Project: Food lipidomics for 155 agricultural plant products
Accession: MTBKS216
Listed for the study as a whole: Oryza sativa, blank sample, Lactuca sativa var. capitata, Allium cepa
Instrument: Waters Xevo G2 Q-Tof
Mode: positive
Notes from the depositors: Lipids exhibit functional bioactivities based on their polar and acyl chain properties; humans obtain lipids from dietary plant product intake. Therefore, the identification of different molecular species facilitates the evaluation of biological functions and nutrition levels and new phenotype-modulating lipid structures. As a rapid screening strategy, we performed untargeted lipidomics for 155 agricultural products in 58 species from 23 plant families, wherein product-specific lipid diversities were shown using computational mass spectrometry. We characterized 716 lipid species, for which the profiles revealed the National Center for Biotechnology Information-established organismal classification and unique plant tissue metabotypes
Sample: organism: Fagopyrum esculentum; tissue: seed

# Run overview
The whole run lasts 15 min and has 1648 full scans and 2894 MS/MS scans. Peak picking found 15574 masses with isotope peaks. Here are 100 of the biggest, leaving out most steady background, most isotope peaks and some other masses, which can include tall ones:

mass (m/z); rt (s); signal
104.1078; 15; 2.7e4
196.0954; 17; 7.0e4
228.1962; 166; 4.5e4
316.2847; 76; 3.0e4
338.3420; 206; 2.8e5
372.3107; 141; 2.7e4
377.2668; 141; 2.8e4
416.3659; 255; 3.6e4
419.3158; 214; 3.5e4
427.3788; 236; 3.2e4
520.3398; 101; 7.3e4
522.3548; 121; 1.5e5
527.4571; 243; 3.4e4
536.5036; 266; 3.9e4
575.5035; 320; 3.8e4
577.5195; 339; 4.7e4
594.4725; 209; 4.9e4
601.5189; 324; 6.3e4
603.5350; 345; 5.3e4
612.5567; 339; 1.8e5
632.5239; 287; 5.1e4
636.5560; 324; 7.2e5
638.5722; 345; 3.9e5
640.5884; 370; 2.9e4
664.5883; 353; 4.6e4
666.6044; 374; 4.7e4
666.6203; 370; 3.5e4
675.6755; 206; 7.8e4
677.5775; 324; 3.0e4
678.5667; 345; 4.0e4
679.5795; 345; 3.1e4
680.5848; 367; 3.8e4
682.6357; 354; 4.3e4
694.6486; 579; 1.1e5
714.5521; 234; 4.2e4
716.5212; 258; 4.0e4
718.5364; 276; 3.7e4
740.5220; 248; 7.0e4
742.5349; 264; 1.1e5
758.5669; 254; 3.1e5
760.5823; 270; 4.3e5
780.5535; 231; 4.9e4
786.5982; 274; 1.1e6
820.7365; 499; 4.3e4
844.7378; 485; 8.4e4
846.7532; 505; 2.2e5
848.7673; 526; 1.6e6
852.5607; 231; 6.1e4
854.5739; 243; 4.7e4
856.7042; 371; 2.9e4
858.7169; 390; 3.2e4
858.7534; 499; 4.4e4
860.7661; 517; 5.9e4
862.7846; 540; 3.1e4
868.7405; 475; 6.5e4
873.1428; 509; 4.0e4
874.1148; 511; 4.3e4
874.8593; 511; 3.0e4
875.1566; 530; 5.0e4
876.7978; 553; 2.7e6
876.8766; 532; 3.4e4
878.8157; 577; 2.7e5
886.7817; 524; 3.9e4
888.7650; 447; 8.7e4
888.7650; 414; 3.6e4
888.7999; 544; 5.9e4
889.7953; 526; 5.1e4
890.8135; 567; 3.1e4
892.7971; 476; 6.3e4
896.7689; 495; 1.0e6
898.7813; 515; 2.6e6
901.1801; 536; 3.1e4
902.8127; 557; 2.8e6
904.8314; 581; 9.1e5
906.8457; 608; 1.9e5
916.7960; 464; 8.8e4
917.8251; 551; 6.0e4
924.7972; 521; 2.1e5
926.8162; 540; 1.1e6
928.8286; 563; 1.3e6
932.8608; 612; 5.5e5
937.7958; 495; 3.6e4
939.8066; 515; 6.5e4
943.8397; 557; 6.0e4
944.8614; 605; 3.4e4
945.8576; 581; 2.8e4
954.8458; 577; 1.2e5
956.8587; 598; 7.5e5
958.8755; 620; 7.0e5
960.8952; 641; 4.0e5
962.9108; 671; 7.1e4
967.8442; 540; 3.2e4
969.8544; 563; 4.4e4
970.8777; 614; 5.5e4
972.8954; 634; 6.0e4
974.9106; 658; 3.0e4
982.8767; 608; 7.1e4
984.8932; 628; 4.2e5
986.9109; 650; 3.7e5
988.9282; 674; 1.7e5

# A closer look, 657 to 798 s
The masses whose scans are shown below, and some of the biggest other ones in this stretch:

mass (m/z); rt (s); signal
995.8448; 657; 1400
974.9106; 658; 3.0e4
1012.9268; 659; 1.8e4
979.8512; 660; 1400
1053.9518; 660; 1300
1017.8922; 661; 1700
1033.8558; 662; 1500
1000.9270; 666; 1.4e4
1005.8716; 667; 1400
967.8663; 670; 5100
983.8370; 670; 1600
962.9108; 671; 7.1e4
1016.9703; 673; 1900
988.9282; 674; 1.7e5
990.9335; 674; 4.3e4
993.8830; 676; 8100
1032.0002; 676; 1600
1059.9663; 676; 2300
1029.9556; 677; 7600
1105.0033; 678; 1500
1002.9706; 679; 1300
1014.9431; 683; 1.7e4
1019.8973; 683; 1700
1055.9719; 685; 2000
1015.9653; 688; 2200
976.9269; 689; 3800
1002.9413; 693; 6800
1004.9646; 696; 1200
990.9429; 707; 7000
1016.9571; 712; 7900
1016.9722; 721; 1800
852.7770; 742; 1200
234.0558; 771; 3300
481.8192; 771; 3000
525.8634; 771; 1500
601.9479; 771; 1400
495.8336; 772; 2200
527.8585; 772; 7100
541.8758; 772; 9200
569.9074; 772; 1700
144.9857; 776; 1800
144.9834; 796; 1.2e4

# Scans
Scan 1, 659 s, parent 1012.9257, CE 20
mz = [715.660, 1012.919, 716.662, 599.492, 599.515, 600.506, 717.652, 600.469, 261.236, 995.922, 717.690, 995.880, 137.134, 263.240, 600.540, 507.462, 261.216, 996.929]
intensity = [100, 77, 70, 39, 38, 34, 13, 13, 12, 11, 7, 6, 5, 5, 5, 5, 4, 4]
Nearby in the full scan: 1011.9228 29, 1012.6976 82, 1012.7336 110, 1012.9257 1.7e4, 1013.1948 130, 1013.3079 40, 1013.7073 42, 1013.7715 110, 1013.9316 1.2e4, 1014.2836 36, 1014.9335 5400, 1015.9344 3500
Ion formula C65H122NO6+; adduct and structure open. Estimated probability 0.95. Class: Glycerolipids.
Peak assignments:
- m/z 1012.919 C65H122NO6+ (precursor)
- m/z 716.662 C46H86NO4+
- m/z 715.660 C47H87O4+
- m/z 600.540 C39H70NO3+
- m/z 263.240 C18H31O+
- m/z 137.134 C10H17+

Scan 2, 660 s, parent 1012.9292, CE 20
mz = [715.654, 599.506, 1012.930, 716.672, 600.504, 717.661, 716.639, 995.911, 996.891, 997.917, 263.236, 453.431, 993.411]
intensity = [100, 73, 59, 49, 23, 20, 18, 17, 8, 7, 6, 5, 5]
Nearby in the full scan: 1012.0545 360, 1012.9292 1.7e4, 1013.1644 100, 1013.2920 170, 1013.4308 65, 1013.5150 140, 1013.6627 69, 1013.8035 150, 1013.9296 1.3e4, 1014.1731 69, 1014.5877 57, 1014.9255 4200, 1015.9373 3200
Ion formula C65H122NO6+; adduct and structure open. Estimated probability 1.00. Class: Glycerolipids.
Peak assignments:
- m/z 1012.930 C65H122NO6+ (precursor)
- m/z 996.891 C64H118NO6+
- m/z 716.672 C43H90NO6+
- m/z 715.654 C47H87O4+
- m/z 600.504 C38H66NO4+
- m/z 599.506 C39H67O4+
- m/z 453.431 C29H57O3+
- m/z 263.236 C18H31O+

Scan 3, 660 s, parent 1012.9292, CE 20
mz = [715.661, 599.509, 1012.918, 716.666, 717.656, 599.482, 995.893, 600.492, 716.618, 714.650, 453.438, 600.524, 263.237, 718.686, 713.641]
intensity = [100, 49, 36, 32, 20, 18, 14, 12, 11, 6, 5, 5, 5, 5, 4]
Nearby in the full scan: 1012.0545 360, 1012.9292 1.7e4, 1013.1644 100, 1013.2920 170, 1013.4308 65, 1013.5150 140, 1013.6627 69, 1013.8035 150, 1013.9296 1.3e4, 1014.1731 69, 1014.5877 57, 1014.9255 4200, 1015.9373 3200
Ion formula C65H122NO6+; adduct and structure open. Estimated probability 1.00. Class: Glycerolipids.
Peak assignments:
- m/z 1012.918 C65H122NO6+ (precursor)
- m/z 995.893 C65H119O6+
- m/z 716.618 C45H82NO5+
- m/z 715.661 C47H87O4+
- m/z 713.641 C47H85O4+
- m/z 600.524 C35H70NO6+
- m/z 599.509 C39H67O4+
- m/z 263.237 C18H31O+

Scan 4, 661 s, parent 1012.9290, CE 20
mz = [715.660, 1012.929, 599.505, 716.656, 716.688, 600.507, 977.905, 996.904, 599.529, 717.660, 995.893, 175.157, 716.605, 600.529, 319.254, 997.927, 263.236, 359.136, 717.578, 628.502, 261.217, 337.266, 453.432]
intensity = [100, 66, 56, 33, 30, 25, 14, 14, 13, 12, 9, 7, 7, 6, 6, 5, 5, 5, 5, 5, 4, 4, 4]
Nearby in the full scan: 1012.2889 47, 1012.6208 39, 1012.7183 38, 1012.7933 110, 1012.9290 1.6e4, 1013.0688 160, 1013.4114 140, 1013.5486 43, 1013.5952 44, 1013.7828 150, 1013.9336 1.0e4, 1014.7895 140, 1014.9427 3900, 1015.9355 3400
Ion formula C65H122NO6+; adduct and structure open. Estimated probability 1.00. Class: Glycerolipids.
Peak assignments:
- m/z 1012.929 C65H122NO6+ (precursor)
- m/z 996.904 C64H118NO6+
- m/z 995.893 C65H119O6+
- m/z 716.688 C47H90NO3+
- m/z 716.656 C46H86NO4+
- m/z 715.660 C47H87O4+
- m/z 600.529 C39H70NO3+
- m/z 599.529 C36H71O6+
- m/z 599.505 C39H67O4+
- m/z 453.432 C29H57O3+
- m/z 263.236 C18H31O+

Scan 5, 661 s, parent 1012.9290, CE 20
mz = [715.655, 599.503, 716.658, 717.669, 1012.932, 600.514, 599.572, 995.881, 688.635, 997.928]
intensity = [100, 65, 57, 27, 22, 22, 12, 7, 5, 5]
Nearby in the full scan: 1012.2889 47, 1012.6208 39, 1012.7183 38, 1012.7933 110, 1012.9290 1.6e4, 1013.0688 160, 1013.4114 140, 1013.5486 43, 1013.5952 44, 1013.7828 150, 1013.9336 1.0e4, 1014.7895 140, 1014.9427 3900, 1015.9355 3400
Ion formula C65H122NO6+; adduct and structure open. Estimated probability 1.00. Class: Glycerolipids.
Peak assignments:
- m/z 1012.932 C65H122NO6+ (precursor)
- m/z 717.669 C47H89O4+
- m/z 716.658 C46H86NO4+
- m/z 715.655 C47H87O4+
- m/z 600.514 C35H70NO6+
- m/z 599.572 C41H75O2+
- m/z 599.503 C39H67O4+

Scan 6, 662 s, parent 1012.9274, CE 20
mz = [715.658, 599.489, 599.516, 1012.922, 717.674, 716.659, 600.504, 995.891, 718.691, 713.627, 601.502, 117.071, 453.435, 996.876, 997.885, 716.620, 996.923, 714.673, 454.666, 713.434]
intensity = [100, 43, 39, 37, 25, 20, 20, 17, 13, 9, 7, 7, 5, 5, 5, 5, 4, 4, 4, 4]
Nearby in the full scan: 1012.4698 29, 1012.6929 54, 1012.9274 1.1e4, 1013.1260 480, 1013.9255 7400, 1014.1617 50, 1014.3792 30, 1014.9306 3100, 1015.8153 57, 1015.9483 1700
Ion formula C65H122NO6+; adduct and structure open. Estimated probability 0.97. Class: Glycerolipids.
Peak assignments:
- m/z 1012.922 C65H122NO6+ (precursor)
- m/z 717.674 C47H89O4+
- m/z 716.620 C45H82NO5+
- m/z 715.658 C47H87O4+
- m/z 714.673 C47H88NO3+
- m/z 600.504 C38H66NO4+
- m/z 117.071 C9H9+

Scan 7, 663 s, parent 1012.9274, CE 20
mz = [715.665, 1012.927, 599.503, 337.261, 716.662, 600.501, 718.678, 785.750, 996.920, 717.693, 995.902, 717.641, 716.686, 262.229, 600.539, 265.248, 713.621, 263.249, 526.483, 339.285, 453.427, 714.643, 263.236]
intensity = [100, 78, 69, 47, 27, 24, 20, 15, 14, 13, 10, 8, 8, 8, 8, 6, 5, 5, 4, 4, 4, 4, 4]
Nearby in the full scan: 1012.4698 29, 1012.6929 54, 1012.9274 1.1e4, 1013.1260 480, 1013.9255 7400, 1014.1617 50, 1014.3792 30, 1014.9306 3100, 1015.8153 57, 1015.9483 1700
Ion formula C65H122NO6+; adduct and structure open. Estimated probability 0.97. Class: Glycerolipids.
Peak assignments:
- m/z 1012.927 C65H122NO6+ (precursor)
- m/z 995.902 C65H119O6+
- m/z 718.678 C46H88NO4+
- m/z 717.641 C46H85O5+
- m/z 716.686 C47H90NO3+
- m/z 716.662 C46H86NO4+
- m/z 715.665 C47H87O4+
- m/z 714.643 C46H84NO4+
- m/z 600.539 C39H70NO3+
- m/z 600.501 C38H66NO4+
- m/z 599.503 C39H67O4+
- m/z 453.427 C29H57O3+
- m/z 263.236 C18H31O+

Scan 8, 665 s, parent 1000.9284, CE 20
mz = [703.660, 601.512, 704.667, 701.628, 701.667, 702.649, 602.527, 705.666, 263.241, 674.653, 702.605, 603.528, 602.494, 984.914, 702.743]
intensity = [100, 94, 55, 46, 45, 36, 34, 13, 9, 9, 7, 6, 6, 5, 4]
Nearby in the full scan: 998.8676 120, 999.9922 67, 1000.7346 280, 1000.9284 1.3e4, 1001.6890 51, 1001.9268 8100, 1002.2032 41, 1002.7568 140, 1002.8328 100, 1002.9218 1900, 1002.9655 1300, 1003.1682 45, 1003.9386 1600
Ion formula C64H122NO6+; adduct and structure open. Estimated probability 0.92. Class: Glycerolipids.
Peak assignments:
- m/z 703.660 C46H87O4+
- m/z 702.743 C48H96NO+
- m/z 702.605 C44H80NO5+
- m/z 701.667 C43H89O6+

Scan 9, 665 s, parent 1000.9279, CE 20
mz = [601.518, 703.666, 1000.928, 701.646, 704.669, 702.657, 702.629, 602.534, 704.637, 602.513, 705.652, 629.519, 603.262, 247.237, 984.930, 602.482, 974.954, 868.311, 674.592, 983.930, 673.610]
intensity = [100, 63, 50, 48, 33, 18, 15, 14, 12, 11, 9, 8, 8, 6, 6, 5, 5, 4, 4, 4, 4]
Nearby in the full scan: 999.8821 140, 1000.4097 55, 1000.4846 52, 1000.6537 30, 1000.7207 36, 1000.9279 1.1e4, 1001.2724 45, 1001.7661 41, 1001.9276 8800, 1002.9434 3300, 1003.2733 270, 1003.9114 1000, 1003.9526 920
Level 3: TG 61:3 | C64H118O6 | [M+NH4]+.
Peak assignments:
- m/z 1000.928 C64H122NO6+ (precursor)
- m/z 703.666 C46H87O4+
- m/z 702.657 C42H88NO6+
- m/z 701.646 C46H85O4+
- m/z 673.610 C44H81O4+
- m/z 602.534 C35H72NO6+
- m/z 602.513 C38H68NO4+
- m/z 601.518 C39H69O4+

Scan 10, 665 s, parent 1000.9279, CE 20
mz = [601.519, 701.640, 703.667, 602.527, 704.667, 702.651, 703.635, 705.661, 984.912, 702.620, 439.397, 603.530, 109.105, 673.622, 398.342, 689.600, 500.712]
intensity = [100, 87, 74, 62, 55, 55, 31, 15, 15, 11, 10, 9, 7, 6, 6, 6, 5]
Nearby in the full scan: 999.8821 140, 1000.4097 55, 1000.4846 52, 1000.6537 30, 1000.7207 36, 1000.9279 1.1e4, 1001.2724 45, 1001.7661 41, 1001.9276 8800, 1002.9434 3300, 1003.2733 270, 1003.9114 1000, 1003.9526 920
[M+NH4]+ of TG 61:3, C64H118O6 (rule-based lipid annotation).
Peak assignments:
- m/z 703.667 C46H87O4+
- m/z 701.640 C46H85O4+
- m/z 601.519 C39H69O4+
- m/z 439.397 C31H51O+
- m/z 398.342 C27H44NO+

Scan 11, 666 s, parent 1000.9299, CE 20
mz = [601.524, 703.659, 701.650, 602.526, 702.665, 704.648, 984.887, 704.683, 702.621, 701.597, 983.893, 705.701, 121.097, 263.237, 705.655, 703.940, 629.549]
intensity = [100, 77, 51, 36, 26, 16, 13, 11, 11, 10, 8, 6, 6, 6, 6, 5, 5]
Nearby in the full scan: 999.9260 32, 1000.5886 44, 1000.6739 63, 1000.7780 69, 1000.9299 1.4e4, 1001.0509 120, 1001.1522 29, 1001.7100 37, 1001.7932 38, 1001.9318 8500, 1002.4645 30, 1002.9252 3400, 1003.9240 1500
Ion formula C64H122NO6+; adduct and structure open. Estimated probability 0.96.
Peak assignments:
- m/z 984.887 C63H118NO6+
- m/z 983.893 C64H119O6+
- m/z 703.659 C46H87O4+
- m/z 702.665 C42H88NO6+
- m/z 701.650 C46H85O4+
- m/z 629.549 C41H73O4+
- m/z 601.524 C39H69O4+
- m/z 263.237 C18H31O+

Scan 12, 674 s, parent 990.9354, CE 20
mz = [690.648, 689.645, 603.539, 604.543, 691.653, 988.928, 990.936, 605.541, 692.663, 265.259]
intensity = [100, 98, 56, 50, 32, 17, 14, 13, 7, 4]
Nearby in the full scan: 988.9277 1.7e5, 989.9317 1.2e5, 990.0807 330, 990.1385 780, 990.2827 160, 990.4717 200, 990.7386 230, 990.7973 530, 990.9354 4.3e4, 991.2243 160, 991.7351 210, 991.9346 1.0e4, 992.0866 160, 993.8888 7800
Tentative composition C63H122NO6+.

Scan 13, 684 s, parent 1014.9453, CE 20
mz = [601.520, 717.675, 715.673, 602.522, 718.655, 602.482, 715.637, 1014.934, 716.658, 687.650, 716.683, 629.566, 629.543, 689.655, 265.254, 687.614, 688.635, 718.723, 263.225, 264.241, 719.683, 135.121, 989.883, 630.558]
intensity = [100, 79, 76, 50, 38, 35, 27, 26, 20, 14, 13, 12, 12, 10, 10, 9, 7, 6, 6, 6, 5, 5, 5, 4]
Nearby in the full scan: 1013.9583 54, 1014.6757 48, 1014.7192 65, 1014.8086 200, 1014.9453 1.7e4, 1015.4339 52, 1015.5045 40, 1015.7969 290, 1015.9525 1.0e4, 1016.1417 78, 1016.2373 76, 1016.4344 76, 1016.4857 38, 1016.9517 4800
Tentative composition C65H124NO6+. Estimated probability 0.85. Class: Glycerolipids.
Peak assignments:
- m/z 1014.934 C65H124NO6+ (precursor)
- m/z 717.675 C47H89O4+
- m/z 716.683 C43H90NO6+
- m/z 716.658 C46H86NO4+
- m/z 687.650 C42H87O6+
- m/z 629.566 C38H77O6+
- m/z 601.520 C39H69O4+
- m/z 265.254 C18H33O+

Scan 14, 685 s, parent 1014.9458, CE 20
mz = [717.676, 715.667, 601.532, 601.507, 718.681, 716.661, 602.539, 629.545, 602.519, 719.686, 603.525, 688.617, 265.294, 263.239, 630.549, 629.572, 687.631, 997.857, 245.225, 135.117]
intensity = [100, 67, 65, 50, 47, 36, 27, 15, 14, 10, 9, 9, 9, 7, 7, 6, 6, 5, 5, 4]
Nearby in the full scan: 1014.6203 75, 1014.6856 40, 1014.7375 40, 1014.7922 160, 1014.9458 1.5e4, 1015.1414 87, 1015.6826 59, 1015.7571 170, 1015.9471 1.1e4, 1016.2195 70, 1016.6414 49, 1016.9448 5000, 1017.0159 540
Tentative composition C65H124NO6+. Estimated probability 0.84. Class: Glycerolipids. A better scan would help confirm this.
Peak assignments:
- m/z 717.676 C47H89O4+
- m/z 716.661 C46H86NO4+
- m/z 688.617 C44H82NO4+
- m/z 687.631 C45H83O4+
- m/z 629.572 C38H77O6+
- m/z 629.545 C41H73O4+
- m/z 602.539 C35H72NO6+
- m/z 602.519 C38H68NO4+
- m/z 263.239 C18H31O+
- m/z 245.225 C18H29+
- m/z 135.117 C10H15+

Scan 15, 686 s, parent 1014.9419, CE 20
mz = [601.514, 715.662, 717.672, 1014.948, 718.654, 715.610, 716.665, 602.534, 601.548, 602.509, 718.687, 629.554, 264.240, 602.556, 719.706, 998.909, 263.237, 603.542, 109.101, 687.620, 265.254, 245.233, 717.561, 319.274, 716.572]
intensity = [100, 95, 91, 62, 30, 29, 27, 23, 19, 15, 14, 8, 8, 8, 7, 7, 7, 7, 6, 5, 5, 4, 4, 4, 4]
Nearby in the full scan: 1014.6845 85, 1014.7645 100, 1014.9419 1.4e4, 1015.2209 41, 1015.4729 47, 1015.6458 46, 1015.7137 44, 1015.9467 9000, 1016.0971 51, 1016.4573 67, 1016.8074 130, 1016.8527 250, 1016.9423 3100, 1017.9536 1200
Tentative composition C65H124NO6+. Estimated probability 0.89. Class: Glycerolipids.
Peak assignments:
- m/z 1014.948 C65H124NO6+ (precursor)
- m/z 998.909 C64H120NO6+
- m/z 717.672 C47H89O4+
- m/z 715.662 C47H87O4+
- m/z 629.554 C41H73O4+
- m/z 602.556 C39H72NO3+
- m/z 602.534 C35H72NO6+
- m/z 602.509 C38H68NO4+
- m/z 601.514 C39H69O4+
- m/z 265.254 C18H33O+
- m/z 263.237 C18H31O+
- m/z 109.101 C8H13+

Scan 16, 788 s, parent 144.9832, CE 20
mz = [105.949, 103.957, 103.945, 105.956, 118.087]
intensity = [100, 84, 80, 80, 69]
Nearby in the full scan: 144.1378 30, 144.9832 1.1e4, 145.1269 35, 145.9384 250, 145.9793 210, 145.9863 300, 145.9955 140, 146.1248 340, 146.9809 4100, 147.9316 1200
Tentative composition C5H2N2NaS+. A better scan would help confirm this. Much of the strong signal is not assigned to this ion.

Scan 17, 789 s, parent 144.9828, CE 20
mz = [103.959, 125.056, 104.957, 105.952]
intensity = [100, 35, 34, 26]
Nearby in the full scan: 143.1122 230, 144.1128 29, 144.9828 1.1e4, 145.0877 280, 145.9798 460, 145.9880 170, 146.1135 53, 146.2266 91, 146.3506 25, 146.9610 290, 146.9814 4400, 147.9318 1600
Tentative composition C5H2N2NaS+. A better scan would help confirm this. Much of the strong signal is not assigned to this ion.

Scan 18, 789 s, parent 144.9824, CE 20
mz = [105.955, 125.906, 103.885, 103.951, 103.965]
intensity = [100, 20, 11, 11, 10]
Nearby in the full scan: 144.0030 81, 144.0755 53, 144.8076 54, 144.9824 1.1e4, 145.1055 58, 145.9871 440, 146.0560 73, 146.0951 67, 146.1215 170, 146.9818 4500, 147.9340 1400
Tentative composition C5H2N2NaS+. A better scan would help confirm this. Much of the strong signal is not assigned to this ion.

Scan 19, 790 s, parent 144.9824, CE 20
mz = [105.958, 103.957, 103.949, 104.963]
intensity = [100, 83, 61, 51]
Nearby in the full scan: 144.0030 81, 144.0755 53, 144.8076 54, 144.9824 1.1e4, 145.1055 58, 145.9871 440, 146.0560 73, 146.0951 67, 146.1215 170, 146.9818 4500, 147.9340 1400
Likely inorganic or metal-containing ion. Estimated probability 0.80.

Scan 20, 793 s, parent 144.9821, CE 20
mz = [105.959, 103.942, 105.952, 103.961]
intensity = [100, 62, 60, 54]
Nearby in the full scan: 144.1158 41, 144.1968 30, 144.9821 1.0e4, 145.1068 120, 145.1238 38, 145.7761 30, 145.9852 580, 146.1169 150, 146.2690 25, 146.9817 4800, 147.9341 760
Tentative composition C5H2N2NaS+. A better scan would help confirm this. Much of the strong signal is not assigned to this ion.

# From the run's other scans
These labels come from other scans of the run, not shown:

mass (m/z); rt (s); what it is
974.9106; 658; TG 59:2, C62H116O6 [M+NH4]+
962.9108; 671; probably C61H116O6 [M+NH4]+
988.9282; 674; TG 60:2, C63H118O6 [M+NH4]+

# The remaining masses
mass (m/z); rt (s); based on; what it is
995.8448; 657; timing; probably [M+K]+ of the molecule that gives 974.9106 (TG 59:2)
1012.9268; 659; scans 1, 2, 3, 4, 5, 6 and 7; C65H122NO6+
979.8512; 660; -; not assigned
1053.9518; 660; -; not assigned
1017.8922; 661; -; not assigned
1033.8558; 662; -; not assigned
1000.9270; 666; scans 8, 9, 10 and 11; TG 61:3, C64H118O6 [M+NH4]+
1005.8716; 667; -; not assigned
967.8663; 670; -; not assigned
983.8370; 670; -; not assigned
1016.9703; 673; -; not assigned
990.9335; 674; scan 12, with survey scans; probably an isotope peak of 988.9282
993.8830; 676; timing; probably [M+Na]+ of the molecule that gives 988.9282 (TG 60:2)
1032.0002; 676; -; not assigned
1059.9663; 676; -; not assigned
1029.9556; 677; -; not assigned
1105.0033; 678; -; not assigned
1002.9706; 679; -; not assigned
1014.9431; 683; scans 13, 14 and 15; tentatively C65H124NO6+
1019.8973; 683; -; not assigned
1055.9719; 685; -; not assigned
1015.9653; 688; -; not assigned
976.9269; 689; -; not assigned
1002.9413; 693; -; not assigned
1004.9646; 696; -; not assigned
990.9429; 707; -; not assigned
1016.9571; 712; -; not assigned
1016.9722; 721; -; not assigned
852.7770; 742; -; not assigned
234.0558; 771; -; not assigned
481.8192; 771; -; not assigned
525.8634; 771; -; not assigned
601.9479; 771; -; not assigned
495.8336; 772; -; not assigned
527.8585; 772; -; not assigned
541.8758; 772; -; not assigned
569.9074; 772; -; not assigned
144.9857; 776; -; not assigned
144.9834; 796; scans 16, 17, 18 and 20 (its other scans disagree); tentatively C5H2N2NaS+ (the spectrum may be mixed)

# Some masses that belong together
- At 658 s, 2 masses probably come from one molecule, TG 59:2 (C62H116O6): 974.9106 [M+NH4]+ and 995.8448 [M+K]+.
- At 674 s, 2 masses probably come from one molecule, TG 60:2 (C63H118O6): 988.9282 [M+NH4]+ and 993.8830 [M+Na]+.